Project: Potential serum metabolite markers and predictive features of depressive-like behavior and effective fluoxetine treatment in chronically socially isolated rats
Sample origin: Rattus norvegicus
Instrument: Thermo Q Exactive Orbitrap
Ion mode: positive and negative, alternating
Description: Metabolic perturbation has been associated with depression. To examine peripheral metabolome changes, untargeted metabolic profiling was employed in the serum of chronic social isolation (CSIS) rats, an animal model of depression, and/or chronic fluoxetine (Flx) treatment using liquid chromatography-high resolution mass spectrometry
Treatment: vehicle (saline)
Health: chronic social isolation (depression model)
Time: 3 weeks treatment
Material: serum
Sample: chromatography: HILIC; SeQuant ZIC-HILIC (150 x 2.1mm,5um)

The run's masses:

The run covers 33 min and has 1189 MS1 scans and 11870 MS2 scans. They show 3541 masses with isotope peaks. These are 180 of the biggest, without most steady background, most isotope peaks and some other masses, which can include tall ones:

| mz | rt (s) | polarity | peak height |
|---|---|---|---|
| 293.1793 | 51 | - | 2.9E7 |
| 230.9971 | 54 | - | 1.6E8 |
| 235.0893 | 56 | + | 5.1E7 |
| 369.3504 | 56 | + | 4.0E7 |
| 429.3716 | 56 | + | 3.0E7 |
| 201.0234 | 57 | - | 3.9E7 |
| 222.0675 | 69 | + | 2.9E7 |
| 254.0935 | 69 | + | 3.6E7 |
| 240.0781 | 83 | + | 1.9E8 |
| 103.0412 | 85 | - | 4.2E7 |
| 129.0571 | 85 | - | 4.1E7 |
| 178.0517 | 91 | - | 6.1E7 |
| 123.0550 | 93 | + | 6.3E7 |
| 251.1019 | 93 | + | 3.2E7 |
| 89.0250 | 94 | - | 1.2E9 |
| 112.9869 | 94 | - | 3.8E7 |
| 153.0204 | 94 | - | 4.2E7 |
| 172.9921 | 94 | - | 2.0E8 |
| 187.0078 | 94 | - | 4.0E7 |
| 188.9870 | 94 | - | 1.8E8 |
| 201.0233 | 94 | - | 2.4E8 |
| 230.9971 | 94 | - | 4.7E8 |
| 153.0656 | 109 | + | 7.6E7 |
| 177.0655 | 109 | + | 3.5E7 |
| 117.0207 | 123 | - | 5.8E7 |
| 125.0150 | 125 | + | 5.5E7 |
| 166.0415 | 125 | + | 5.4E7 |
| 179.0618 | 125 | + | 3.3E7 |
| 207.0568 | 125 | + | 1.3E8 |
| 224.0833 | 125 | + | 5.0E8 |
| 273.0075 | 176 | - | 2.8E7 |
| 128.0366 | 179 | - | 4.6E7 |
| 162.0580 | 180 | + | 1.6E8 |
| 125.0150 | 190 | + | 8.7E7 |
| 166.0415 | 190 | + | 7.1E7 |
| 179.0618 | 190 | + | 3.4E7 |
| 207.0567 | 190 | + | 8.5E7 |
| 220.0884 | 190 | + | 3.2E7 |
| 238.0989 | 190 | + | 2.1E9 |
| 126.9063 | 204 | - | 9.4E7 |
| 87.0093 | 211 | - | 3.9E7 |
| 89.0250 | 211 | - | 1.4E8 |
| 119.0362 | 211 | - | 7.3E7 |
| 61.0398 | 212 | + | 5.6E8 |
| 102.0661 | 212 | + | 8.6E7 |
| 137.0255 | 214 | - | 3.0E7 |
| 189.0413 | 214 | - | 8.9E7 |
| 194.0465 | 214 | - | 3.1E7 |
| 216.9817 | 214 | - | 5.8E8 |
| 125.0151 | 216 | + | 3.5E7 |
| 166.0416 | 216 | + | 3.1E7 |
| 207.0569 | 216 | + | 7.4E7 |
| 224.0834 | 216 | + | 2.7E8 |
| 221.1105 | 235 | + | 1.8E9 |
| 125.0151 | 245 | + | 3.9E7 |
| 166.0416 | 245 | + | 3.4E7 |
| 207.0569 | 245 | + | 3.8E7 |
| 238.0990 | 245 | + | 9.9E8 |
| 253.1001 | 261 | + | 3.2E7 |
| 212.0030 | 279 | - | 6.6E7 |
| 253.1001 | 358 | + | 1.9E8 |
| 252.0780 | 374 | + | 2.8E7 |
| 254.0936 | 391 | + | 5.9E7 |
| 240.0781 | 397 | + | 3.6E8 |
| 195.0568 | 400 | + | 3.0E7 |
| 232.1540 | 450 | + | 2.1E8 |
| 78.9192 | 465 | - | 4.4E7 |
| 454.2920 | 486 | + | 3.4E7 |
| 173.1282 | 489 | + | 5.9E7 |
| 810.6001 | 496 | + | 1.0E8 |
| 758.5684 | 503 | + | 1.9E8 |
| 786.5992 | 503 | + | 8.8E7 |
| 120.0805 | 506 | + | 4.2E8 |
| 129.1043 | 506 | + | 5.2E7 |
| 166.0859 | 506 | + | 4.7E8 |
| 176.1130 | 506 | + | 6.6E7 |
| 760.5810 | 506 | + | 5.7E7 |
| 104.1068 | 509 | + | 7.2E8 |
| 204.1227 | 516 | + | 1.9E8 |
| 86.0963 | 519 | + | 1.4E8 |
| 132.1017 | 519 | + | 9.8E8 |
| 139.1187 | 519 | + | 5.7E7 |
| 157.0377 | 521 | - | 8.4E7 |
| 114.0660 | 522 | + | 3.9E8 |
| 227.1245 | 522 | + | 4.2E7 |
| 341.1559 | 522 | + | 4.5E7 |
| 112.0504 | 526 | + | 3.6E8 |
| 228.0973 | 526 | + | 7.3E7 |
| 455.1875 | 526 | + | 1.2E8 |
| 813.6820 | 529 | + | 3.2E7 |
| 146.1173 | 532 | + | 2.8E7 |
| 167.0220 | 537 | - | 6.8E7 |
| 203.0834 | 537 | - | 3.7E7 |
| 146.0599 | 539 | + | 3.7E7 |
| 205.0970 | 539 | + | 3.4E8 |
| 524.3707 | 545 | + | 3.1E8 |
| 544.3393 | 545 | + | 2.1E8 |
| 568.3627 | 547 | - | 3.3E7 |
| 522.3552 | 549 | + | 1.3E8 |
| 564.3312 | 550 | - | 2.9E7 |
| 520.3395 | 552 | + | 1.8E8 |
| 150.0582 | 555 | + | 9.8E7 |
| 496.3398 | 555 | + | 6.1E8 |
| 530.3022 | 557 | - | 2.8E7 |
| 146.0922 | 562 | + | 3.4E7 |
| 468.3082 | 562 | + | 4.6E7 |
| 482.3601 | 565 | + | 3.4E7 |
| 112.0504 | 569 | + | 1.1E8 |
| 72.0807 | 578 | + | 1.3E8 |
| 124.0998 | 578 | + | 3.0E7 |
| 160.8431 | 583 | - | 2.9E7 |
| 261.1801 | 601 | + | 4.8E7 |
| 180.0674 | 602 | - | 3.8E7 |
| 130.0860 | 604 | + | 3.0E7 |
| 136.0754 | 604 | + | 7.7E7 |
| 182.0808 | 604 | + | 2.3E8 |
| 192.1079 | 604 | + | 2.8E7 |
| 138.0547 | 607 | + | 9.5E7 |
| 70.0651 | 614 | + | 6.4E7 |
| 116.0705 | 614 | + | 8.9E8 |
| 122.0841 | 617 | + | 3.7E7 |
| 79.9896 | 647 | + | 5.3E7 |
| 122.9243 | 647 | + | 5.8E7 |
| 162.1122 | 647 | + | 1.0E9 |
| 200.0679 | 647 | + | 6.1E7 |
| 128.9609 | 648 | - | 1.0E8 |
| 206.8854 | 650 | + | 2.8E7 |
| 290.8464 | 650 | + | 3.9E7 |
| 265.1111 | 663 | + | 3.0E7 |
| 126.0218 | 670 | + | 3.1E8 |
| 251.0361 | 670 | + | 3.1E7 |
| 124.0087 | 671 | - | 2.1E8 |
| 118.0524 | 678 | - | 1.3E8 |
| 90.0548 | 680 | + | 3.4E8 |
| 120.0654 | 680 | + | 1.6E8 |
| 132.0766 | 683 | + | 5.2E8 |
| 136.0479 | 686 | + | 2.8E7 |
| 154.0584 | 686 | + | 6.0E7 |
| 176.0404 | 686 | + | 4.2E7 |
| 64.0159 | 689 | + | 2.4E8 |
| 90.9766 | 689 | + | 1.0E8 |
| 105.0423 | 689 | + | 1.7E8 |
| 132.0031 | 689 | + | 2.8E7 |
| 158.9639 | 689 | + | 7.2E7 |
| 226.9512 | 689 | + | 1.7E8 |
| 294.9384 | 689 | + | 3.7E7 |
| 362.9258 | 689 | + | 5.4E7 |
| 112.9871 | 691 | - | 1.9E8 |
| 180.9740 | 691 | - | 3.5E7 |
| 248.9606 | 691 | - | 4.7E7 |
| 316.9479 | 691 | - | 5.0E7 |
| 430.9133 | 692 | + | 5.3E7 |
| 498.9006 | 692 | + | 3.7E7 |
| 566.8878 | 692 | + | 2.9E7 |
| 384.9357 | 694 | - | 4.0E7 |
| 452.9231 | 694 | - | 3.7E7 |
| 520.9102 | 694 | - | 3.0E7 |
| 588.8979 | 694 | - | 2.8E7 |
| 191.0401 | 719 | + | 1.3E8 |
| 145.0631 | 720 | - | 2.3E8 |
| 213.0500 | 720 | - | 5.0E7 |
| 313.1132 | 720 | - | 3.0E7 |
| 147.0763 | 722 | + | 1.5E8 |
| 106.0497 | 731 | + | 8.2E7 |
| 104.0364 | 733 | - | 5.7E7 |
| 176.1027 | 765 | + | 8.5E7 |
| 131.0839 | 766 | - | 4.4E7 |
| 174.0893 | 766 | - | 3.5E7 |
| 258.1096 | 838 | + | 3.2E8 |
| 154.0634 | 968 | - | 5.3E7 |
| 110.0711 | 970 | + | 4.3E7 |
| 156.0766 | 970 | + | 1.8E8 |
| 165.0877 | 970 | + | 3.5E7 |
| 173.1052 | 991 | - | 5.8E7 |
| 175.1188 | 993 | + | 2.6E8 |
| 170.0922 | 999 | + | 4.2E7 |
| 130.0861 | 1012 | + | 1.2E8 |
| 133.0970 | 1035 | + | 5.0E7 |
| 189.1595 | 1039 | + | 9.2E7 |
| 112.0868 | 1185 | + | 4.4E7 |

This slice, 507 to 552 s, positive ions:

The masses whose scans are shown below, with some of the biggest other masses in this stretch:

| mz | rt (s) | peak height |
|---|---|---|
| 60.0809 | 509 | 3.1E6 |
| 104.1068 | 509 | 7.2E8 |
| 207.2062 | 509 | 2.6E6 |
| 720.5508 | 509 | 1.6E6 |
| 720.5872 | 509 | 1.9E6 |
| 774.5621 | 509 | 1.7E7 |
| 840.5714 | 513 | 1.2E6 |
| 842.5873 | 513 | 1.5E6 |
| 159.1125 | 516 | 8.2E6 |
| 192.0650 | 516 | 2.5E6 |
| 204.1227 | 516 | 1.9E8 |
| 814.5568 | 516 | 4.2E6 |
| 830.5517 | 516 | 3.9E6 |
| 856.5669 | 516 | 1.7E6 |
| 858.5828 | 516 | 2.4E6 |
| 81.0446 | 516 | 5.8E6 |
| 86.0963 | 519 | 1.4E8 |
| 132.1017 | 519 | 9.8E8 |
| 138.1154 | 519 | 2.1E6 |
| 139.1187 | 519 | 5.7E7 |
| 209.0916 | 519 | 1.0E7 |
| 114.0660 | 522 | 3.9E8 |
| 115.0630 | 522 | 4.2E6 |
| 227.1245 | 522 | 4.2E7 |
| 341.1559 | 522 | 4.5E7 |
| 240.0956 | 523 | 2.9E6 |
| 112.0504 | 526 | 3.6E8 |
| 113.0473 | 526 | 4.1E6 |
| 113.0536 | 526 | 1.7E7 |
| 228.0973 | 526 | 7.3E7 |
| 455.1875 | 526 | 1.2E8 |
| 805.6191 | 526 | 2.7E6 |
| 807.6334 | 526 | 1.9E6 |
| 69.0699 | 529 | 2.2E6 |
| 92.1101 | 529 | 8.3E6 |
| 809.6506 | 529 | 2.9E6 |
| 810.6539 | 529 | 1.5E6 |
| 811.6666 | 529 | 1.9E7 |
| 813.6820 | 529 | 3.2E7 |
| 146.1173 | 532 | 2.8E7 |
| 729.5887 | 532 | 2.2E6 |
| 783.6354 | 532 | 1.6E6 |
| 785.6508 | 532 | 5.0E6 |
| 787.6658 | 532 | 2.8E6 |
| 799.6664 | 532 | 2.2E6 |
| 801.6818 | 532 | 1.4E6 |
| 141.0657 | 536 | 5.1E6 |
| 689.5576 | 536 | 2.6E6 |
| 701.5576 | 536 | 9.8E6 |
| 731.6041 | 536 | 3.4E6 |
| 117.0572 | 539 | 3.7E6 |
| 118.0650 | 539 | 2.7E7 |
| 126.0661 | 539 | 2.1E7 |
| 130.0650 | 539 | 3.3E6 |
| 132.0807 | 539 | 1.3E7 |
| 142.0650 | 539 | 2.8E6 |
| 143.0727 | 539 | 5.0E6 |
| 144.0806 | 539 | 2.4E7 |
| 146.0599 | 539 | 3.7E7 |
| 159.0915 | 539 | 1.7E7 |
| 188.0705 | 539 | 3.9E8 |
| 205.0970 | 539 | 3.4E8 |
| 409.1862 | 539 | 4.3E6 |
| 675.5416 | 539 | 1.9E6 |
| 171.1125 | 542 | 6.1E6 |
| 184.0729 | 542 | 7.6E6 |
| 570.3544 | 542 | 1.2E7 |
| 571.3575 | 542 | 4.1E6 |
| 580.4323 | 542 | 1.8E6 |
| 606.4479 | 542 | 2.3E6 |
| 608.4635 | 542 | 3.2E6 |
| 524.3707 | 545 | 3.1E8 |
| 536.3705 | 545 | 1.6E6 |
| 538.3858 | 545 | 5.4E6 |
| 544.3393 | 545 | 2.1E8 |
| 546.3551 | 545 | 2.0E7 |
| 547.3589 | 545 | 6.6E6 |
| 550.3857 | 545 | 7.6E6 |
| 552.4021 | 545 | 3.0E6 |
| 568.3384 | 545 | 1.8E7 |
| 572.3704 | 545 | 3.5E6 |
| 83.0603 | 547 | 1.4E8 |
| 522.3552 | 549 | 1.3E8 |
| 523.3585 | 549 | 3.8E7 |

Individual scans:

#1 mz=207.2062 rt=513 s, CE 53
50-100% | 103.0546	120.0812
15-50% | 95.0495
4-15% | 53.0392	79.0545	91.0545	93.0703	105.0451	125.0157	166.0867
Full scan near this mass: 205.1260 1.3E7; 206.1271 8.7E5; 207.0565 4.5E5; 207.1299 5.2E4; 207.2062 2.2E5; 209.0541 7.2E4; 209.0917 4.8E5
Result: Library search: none. No formula scored well. The spectrum may be mixed.

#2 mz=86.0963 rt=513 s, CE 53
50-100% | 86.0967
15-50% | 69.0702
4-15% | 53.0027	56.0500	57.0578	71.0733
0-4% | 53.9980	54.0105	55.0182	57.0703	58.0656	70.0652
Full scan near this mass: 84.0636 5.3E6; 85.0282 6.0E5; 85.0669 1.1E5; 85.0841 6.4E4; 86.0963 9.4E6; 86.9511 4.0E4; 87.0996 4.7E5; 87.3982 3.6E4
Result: Likely formula C5H11N ([M+H]+, ion C5H12N+). Estimated probability 0.72.
Ranked candidates for C5H11N [M+H]+:
- pentan-3-imine, CCC(=N)CC (0.08)
- 2-ethyl-3-methylaziridine, CCC1NC1C (0.03)
- pentan-2-imine, CCCC(C)=N (0.03)
- something else (0.86)
Fragment ions:
- 86.0967 = C5H12N+ (precursor)
- 70.0652 = C4H8N+ (CH4 lost)
- 69.0702 = C5H9+ (NH3 lost)
- 58.0656 = C3H8N+ (C2H4 lost)
- 57.0703 = C4H9+ (CH3N lost)
- 56.0500 = C3H6N+ (C2H6 lost)

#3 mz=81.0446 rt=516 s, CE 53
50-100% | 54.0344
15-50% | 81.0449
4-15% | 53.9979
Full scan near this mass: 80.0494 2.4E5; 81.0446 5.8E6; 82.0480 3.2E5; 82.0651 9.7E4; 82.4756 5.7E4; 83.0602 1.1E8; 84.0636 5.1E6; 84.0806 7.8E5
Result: Likely formula C4H4N2 ([M+H]+, ion C4H5N2+). Estimated probability 0.86.
Fragment ions:
- 81.0449 = C4H5N2+ (precursor)
- 54.0344 = C3H4N+ (HCN lost)

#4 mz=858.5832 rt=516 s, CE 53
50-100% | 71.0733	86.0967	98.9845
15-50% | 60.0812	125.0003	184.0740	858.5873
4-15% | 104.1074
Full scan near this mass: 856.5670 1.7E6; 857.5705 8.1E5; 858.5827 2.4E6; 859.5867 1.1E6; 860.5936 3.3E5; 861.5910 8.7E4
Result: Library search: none. No formula scored well.

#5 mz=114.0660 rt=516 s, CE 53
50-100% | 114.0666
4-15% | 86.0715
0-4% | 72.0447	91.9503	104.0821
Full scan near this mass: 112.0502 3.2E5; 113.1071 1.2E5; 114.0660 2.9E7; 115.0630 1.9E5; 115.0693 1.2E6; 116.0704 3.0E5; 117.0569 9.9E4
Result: Likely Creatinine, CN1CC(=O)NC1=N or a close isomer (C4H7N3O, [M+H]+). Estimated probability 0.71.
Ranked candidates:
- Creatinine, CN1CC(=O)NC1=N as [M+H]+ (0.36)
- Creatine, CN(CC(=O)O)C(=N)N as [M+H-H2O]+ (0.05)
- something else (0.59)
Fragment ions:
- 114.0666 = C4H8N3O+ (precursor)
- 86.0715 = C3H8N3+ (CO lost)
- 72.0447 = C3H6NO+ (CH2N2 lost)

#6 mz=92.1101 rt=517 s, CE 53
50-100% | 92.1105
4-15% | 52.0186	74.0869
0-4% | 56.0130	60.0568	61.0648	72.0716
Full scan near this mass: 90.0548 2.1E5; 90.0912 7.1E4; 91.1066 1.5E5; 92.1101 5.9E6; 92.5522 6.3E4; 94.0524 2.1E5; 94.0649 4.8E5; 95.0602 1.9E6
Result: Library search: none. No formula scored well.

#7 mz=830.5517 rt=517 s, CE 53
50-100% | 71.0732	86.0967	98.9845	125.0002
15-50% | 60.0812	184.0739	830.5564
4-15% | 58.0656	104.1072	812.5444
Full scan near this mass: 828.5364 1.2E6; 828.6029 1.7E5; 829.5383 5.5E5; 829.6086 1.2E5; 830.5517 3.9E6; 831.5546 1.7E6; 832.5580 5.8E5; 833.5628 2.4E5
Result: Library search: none. No formula scored well.

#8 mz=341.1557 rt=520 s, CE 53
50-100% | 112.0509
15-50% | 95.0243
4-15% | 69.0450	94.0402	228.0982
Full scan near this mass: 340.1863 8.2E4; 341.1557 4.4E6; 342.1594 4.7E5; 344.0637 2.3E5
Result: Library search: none. No formula scored well.

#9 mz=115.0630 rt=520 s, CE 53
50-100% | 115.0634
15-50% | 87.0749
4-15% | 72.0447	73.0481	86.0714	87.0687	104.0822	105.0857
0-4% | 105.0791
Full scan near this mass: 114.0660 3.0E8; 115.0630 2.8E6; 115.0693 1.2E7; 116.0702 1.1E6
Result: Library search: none. No formula scored well. The spectrum may be mixed.

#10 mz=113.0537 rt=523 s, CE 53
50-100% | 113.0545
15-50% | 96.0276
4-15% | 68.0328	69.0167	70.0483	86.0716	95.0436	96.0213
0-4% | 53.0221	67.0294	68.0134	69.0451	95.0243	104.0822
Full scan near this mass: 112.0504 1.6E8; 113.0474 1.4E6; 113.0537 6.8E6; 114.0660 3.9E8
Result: Composition C4H6N3O+; not identified further. The selected precursor is its M+1 isotope peak.

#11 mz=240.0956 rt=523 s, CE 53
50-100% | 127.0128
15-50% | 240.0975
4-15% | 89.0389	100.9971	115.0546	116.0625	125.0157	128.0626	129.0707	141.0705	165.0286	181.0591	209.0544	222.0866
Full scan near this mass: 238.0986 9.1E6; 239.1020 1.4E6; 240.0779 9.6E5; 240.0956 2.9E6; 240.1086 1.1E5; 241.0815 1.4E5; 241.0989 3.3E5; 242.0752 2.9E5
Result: Composition C13H17ClNO+; not identified further. The selected precursor is its M+2 isotope peak.

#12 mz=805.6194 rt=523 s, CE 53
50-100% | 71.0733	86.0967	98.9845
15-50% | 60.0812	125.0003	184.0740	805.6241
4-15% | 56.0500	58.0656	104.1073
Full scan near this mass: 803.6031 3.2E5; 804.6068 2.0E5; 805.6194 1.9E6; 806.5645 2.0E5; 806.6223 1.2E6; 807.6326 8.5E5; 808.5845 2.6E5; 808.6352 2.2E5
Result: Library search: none. No formula scored well.

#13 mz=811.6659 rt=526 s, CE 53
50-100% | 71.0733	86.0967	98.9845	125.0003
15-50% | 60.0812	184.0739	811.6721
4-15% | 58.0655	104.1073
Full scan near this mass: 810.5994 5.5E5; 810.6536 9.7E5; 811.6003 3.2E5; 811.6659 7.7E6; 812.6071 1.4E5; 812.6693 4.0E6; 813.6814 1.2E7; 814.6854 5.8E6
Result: A weak lead: SM 42:3;O2, C47H92N2O6P, [M]+. Estimated probability 0.53.
Fragment ions:
- 811.6721 = C47H92N2O6P+ (precursor)
- 184.0739 = C5H15NO4P+
- 125.0003 = C2H6O4P+
- 104.1073 = C5H14NO+
- 98.9845 = H4O4P+
- 86.0967 = C5H12N+
- 60.0812 = C3H10N+
- 58.0655 = C3H8N+

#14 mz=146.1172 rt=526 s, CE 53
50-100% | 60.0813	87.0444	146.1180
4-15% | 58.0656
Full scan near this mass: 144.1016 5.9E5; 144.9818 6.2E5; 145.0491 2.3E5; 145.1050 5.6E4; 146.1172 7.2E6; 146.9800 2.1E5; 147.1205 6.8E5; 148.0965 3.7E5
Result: Tentatively Deoxycarnitine, C[N+](C)(C)CCCC(=O)O (C7H16NO2, [M]+). Estimated probability 0.67.
Ranked candidates for C7H16NO2 [M]+:
- Deoxycarnitine, C[N+](C)(C)CCCC(=O)O (0.67)
- Acetylcholine, CC(=O)OCC[N+](C)(C)C (0.16)
- something else (0.17)
Fragment ions:
- 146.1180 = C7H16NO2+ (precursor)
- 87.0444 = C4H7O2+ (C3H9N lost)
- 60.0813 = C3H10N+ (C4H6O2 lost)
- 58.0656 = C3H8N+ (C4H8O2 lost)

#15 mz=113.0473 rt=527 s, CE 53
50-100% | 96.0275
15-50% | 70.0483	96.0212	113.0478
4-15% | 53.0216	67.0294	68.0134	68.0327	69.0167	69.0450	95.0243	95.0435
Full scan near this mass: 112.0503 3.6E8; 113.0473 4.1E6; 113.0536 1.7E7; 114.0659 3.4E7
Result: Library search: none. No formula scored well. The spectrum may be mixed.

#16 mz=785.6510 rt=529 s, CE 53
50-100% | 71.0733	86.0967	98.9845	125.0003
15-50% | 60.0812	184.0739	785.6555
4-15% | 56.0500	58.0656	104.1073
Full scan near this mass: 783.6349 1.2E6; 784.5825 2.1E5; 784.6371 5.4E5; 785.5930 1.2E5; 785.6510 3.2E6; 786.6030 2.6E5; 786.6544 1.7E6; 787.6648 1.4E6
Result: Probably SM 40:2;O2, C45H90N2O6P, as [M]+. Estimated probability 0.88.
Fragment ions:
- 785.6555 = C45H90N2O6P+ (precursor)
- 184.0739 = C5H15NO4P+
- 125.0003 = C2H6O4P+
- 104.1073 = C5H14NO+
- 98.9845 = H4O4P+
- 86.0967 = C5H12N+
- 60.0812 = C3H10N+
- 58.0656 = C3H8N+
- 56.0500 = C3H6N+

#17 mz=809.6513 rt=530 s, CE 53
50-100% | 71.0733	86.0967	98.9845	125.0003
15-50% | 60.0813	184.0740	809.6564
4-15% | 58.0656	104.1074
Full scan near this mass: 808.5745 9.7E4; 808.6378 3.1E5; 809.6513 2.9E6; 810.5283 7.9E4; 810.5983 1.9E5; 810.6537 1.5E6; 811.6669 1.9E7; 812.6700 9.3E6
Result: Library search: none. No formula scored well.

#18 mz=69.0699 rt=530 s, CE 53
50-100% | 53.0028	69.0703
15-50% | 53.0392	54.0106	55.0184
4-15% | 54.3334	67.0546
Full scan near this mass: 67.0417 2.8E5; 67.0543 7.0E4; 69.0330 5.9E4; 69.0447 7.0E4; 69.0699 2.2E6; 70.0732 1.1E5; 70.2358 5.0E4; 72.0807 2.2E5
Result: Tentative composition C5H9+.

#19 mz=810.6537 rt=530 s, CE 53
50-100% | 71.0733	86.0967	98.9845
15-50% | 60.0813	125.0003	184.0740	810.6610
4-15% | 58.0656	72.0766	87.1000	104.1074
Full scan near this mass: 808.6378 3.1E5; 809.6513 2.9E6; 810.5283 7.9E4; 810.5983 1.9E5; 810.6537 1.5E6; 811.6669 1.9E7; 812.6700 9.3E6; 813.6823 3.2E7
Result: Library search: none. No formula scored well.

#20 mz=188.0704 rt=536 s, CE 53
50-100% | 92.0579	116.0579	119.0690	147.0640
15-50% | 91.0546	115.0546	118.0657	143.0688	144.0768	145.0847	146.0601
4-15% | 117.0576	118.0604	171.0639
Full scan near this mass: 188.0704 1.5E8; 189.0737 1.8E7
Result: Composition C11H10NO2+; not identified further. Some main peaks are unassigned, so the spectrum may be mixed.

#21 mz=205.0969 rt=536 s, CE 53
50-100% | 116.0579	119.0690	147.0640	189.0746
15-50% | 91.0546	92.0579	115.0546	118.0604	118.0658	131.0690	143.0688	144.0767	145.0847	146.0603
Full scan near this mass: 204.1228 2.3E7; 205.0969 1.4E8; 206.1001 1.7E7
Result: Composition C11H13N2O2+; not identified further. Some main peaks are unassigned, so the spectrum may be mixed.

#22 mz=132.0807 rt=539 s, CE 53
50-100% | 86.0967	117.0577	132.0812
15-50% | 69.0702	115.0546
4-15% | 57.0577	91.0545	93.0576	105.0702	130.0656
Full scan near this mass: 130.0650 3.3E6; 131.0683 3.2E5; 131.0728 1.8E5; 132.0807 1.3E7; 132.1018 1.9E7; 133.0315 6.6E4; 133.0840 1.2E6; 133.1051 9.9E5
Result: Composition C9H10N+; not identified further. Possibly formed in the source. The spectrum may be mixed.

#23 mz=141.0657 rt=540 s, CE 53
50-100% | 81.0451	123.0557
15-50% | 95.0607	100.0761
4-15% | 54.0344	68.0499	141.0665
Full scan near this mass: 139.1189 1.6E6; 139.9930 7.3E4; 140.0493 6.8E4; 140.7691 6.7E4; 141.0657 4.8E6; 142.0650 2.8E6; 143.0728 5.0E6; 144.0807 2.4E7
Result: Tentatively imidazole propionate, O=C(O)CCc1c[nH]cn1 (C6H8N2O2, [M+H]+). Estimated probability 0.52. Class: Azoles.
Ranked candidates for C6H8N2O2 [M+H]+:
- imidazole propionate, O=C(O)CCc1c[nH]cn1 (0.52)
- 2-(1,2-dihydropyrazin-2-yl)acetic acid, O=C(O)CC1C=NC=CN1 (0.05)
- something else (0.43)
Fragment ions:
- 141.0665 = C6H9N2O2+ (precursor)
- 123.0557 = C6H7N2O+ (H2O lost)
- 95.0607 = C5H7N2+ (CH2O2 lost)
- 81.0451 = C4H5N2+ (C2H4O2 lost)
- 68.0499 = C4H6N+ (C2H3NO2 lost)
- 54.0344 = C3H4N+ (C3H5NO2 lost)

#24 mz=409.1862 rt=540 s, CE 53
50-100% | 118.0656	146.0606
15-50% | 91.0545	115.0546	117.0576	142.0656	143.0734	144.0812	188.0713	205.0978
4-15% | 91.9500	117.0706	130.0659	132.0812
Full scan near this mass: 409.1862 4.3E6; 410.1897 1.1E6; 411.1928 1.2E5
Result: Elutes with scan 21, and the two masses fit one molecule, C11H12N2O2, as [M+H]+ there and [2M+H]+ here. So this ion is probably C22H25N4O4+.
Fragment ions:
- 205.0978 = C11H13N2O2+
- 188.0713 = C11H10NO2+
- 146.0606 = C9H8NO+
- 144.0812 = C10H10N+
- 143.0734 = C10H9N+•
- 142.0656 = C10H8N+
- 132.0812 = C9H10N+
- 130.0659 = C9H8N+
- 118.0656 = C8H8N+
- 117.0706 = C9H9+
- 117.0576 = C8H7N+•
- 115.0546 = C9H7+
- 91.0545 = C7H7+

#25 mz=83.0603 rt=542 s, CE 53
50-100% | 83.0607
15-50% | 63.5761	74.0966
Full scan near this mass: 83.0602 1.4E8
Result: Composition C4H7N2+; not identified further. A better scan would help confirm this.

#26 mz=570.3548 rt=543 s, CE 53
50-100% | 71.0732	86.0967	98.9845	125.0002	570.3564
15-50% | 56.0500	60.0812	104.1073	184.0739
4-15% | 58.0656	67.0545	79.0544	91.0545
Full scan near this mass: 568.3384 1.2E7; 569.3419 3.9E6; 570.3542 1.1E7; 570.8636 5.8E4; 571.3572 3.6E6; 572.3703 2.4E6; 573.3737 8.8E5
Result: [M+H]+ of LPC 22:5, C30H52NO7P (rule-based lipid annotation). The chain is known only by its carbons and double bonds.
Fragment ions:
- 570.3564 = C30H53NO7P+ (precursor)
- 184.0739 = C5H15NO4P+
- 125.0002 = C2H6O4P+
- 104.1073 = C5H14NO+
- 98.9845 = H4O4P+
- 91.0545 = C7H7+
- 86.0967 = C5H12N+
- 79.0544 = C6H7+
- 67.0545 = C5H7+
- 60.0812 = C3H10N+
- 58.0656 = C3H8N+
- 56.0500 = C3H6N+

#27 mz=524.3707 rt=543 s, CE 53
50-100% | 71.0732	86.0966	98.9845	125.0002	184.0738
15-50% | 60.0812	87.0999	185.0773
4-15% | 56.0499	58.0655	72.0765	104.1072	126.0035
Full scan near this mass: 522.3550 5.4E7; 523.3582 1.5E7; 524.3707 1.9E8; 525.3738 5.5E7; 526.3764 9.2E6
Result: Fragments are those of a lysophosphatidylcholine. Mass fits LPC 18:0, C26H54NO7P, as [M+H]+. The spectrum gives chain length, not branching or attachment site.
Fragment ions:
- 184.0738 = C5H15NO4P+
- 125.0002 = C2H6O4P+
- 104.1072 = C5H14NO+
- 98.9845 = H4O4P+
- 86.0966 = C5H12N+
- 60.0812 = C3H10N+
- 58.0655 = C3H8N+
- 56.0499 = C3H6N+

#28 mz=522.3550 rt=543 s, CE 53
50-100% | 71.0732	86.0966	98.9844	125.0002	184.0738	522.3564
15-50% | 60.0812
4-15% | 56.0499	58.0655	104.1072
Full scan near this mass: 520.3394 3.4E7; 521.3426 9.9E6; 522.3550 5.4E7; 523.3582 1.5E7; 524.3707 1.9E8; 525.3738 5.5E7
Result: Lipid: LPC 18:1 (C26H52NO7P, [M+H]+).
Fragment ions:
- 522.3564 = C26H53NO7P+ (precursor)
- 184.0738 = C5H15NO4P+
- 125.0002 = C2H6O4P+
- 104.1072 = C5H14NO+
- 98.9844 = H4O4P+
- 86.0966 = C5H12N+
- 60.0812 = C3H10N+
- 58.0655 = C3H8N+
- 56.0499 = C3H6N+

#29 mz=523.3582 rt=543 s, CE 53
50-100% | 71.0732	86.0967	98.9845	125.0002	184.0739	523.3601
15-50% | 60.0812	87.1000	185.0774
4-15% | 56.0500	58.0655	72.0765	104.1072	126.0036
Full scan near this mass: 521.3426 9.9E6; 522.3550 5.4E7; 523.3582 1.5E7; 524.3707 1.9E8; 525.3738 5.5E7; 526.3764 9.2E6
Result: Composition C26H53NO7P+; not identified further. Estimated probability 0.98. Class: Glycerophospholipids. The selected precursor is its M+1 isotope peak.

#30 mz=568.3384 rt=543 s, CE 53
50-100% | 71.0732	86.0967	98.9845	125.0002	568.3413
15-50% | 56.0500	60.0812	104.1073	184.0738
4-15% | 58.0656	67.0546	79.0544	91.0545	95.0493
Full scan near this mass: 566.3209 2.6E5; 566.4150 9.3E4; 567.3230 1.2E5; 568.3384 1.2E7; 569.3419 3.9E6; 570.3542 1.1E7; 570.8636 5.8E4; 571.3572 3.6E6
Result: Composition C30H51NO7P+; not identified further. Estimated probability 1.00. Class: Glycerophospholipids.
Fragment ions:
- 568.3413 = C30H51NO7P+ (precursor)
- 184.0738 = C5H15NO4P+
- 125.0002 = C2H6O4P+
- 104.1073 = C5H14NO+
- 98.9845 = H4O4P+
- 95.0493 = C6H7O+
- 91.0545 = C7H7+
- 86.0967 = C5H12N+
- 79.0544 = C6H7+
- 67.0546 = C5H7+
- 60.0812 = C3H10N+
- 58.0656 = C3H8N+
- 56.0500 = C3H6N+

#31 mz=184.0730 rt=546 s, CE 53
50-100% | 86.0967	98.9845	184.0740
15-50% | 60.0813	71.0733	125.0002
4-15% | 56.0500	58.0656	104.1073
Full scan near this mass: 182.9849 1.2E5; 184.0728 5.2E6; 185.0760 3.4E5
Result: Composition C5H15NO4P+; not identified further. Possibly formed in the source. Estimated probability 1.00.
Fragment ions:
- 184.0740 = C5H15NO4P+ (precursor)
- 125.0002 = C2H6O4P+ (C3H9N lost)
- 104.1073 = C5H14NO+ (HPO3 lost)
- 98.9845 = H4O4P+ (C5H11N lost)
- 86.0967 = C5H12N+ (H3PO4 lost)
- 60.0813 = C3H10N+
- 58.0656 = C3H8N+
- 56.0500 = C3H6N+

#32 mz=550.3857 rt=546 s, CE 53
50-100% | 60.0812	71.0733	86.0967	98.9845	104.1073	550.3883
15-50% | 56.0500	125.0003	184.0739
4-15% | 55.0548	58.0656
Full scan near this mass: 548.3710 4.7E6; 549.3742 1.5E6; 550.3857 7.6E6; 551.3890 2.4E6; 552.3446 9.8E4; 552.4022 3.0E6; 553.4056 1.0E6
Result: [M+H]+ of LPC 20:1, C28H56NO7P (rule-based lipid annotation).
Fragment ions:
- 550.3883 = C28H57NO7P+ (precursor)
- 184.0739 = C5H15NO4P+
- 125.0003 = C2H6O4P+
- 104.1073 = C5H14NO+
- 98.9845 = H4O4P+
- 86.0967 = C5H12N+
- 60.0812 = C3H10N+
- 58.0656 = C3H8N+
- 56.0500 = C3H6N+
- 55.0548 = C4H7+

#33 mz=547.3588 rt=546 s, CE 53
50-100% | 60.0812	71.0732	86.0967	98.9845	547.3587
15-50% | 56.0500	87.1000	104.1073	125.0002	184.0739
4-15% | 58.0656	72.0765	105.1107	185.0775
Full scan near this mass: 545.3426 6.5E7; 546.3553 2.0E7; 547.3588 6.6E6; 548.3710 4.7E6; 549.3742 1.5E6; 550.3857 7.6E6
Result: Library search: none. No formula scored well.

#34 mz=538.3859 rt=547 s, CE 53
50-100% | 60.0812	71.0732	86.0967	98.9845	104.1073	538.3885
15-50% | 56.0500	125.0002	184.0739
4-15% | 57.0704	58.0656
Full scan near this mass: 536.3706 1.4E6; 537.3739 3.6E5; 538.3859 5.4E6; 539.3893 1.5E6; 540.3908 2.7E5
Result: lysophosphatidylcholine; LPC 19:0; C27H56NO7P; [M+H]+. The spectrum gives chain length, not branching or attachment site.
Fragment ions:
- 538.3885 = C27H57NO7P+ (precursor)
- 184.0739 = C5H15NO4P+
- 125.0002 = C2H6O4P+
- 104.1073 = C5H14NO+
- 98.9845 = H4O4P+
- 86.0967 = C5H12N+
- 60.0812 = C3H10N+
- 58.0656 = C3H8N+
- 57.0704 = C4H9+
- 56.0500 = C3H6N+

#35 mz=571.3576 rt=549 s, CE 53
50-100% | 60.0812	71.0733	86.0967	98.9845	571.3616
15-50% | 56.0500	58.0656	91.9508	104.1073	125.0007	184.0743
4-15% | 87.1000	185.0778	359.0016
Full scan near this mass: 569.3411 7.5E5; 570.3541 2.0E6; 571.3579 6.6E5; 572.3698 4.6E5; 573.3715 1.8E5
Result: Likely formula C30H52NO7P ([M+H]+, ion C30H53NO7P+). Estimated probability 0.81. Class: Glycerophospholipids. The selected precursor is its M+1 isotope peak.

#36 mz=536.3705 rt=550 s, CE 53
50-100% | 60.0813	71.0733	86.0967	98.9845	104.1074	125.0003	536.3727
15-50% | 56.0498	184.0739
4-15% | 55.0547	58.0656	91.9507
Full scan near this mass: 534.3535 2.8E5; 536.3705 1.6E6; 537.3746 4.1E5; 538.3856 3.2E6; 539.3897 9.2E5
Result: lysophosphatidylcholine; LPC 19:1; C27H54NO7P; [M+H]+.
Fragment ions:
- 536.3727 = C27H55NO7P+ (precursor)
- 184.0739 = C5H15NO4P+
- 125.0003 = C2H6O4P+
- 104.1074 = C5H14NO+
- 98.9845 = H4O4P+
- 86.0967 = C5H12N+
- 60.0813 = C3H10N+
- 58.0656 = C3H8N+
- 56.0498 = C3H6N+
- 55.0547 = C4H7+

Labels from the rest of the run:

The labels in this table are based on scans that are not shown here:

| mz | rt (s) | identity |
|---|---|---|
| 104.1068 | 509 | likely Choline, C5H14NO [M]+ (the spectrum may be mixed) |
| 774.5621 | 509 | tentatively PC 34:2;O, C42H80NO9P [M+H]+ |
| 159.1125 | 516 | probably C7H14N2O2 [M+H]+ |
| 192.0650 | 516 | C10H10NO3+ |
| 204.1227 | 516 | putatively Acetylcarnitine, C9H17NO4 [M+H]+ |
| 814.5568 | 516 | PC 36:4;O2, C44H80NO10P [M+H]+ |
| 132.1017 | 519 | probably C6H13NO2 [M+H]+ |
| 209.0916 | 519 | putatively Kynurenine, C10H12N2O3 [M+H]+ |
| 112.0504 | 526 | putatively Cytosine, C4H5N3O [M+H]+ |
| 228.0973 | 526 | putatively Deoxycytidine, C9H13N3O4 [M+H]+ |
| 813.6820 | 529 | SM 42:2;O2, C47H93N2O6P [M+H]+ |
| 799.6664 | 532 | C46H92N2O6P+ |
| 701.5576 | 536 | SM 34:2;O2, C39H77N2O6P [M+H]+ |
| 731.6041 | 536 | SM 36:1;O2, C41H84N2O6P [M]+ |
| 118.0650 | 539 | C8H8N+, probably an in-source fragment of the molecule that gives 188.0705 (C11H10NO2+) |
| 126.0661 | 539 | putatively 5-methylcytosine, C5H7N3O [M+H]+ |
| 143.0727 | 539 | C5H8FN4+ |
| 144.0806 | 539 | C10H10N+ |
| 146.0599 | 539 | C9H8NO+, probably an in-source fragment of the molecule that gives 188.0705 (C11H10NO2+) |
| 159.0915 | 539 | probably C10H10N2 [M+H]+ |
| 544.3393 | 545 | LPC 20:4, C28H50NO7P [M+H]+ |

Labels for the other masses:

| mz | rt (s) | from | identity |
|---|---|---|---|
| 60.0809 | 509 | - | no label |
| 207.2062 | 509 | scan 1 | no label |
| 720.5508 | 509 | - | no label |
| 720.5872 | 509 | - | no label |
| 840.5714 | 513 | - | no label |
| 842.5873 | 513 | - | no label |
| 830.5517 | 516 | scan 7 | no label |
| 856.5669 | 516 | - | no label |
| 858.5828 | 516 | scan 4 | no label |
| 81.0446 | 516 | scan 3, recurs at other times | probably C4H4N2 [M+H]+ (perhaps background, or a peak's tail) |
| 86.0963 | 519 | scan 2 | probably C5H11N [M+H]+ |
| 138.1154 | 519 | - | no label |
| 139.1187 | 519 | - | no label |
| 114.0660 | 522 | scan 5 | likely Creatinine or an isomer, C4H7N3O [M+H]+ |
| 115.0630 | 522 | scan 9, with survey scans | probably an isotope peak of 114.0660 |
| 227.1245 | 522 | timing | probably [2M+H]+ of the molecule that gives 114.0660 (likely Creatinine or an isomer) |
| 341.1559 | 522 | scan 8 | no label |
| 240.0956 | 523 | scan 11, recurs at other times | perhaps an isotope peak of C13H17ClNO+ (perhaps background, or a peak's tail) |
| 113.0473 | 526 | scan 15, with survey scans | probably an isotope peak of 112.0504 |
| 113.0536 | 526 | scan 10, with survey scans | probably an isotope peak of 112.0504 |
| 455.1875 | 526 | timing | probably [2M+H]+ of the molecule that gives 228.0973 (putatively Deoxycytidine) |
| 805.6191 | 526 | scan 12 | no label |
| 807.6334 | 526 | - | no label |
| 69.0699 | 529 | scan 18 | tentatively C5H9+ |
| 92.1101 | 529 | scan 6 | no label |
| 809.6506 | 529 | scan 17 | no label |
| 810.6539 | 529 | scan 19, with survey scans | probably an isotope peak of 809.6506 |
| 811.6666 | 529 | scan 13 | tentatively SM 42:3;O2, C47H92N2O6P [M]+ |
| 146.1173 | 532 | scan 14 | tentatively Deoxycarnitine, C7H16NO2 [M]+ |
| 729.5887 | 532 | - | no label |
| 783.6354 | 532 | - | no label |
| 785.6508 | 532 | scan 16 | likely SM 40:2;O2, C45H90N2O6P [M]+ |
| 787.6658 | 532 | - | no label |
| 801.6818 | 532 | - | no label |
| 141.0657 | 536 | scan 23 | tentatively imidazole propionate, C6H8N2O2 [M+H]+ |
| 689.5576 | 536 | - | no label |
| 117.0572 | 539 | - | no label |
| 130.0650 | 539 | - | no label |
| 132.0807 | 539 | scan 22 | probably C9H10N+ (the spectrum may be mixed) |
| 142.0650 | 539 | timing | probably [M+H-NH3]+ of the molecule that gives 159.0915 (C10H10N2) |
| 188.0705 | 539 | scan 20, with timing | probably [M+H-NH3]+ of the molecule that gives 205.0970 (C11H12N2O2) |
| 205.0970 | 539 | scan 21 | probably C11H13N2O2+ (the spectrum may be mixed), which with 409.1862 and 188.0705 fits [M+H]+ of C11H12N2O2 |
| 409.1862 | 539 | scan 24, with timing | probably [2M+H]+ of the molecule that gives 205.0970 (C11H12N2O2) |
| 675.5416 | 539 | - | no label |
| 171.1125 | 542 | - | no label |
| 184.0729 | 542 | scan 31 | C5H15NO4P+ |
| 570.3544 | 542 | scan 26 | LPC 22:5, C30H52NO7P [M+H]+ |
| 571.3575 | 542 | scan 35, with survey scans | probably an isotope peak of 570.3544 |
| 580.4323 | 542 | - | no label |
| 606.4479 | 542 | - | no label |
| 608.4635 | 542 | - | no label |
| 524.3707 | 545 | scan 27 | LPC 18:0, C26H54NO7P [M+H]+ |
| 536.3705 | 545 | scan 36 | LPC 19:1, C27H54NO7P [M+H]+ |
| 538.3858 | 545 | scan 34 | LPC 19:0, C27H56NO7P [M+H]+ |
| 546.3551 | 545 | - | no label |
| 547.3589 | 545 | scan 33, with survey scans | probably an isotope peak of 546.3551 |
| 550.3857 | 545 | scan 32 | LPC 20:1, C28H56NO7P [M+H]+ |
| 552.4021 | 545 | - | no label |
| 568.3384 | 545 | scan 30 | C30H51NO7P+ |
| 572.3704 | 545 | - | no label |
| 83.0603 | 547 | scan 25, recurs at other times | probably C4H7N2+ (perhaps background, or a peak's tail) |
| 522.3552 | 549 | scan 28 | LPC 18:1, C26H52NO7P [M+H]+ |
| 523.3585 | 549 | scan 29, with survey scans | probably an isotope peak of 522.3552 |

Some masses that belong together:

- At 522 s, 2 masses probably come from one molecule, likely Creatinine or an isomer (C4H7N3O): 114.0660 [M+H]+ and 227.1245 [2M+H]+.
- At 526 s, 2 masses probably come from one molecule, putatively Deoxycytidine (C9H13N3O4): 228.0973 [M+H]+ and 455.1875 [2M+H]+.
- At 539 s, 2 masses probably come from one molecule, C10H10N2: 159.0915 [M+H]+ and 142.0650 [M+H-NH3]+.
- At 539 s, 3 masses probably come from one molecule, C11H12N2O2: 205.0970 [M+H]+, 409.1862 [2M+H]+ and 188.0705 [M+H-NH3]+.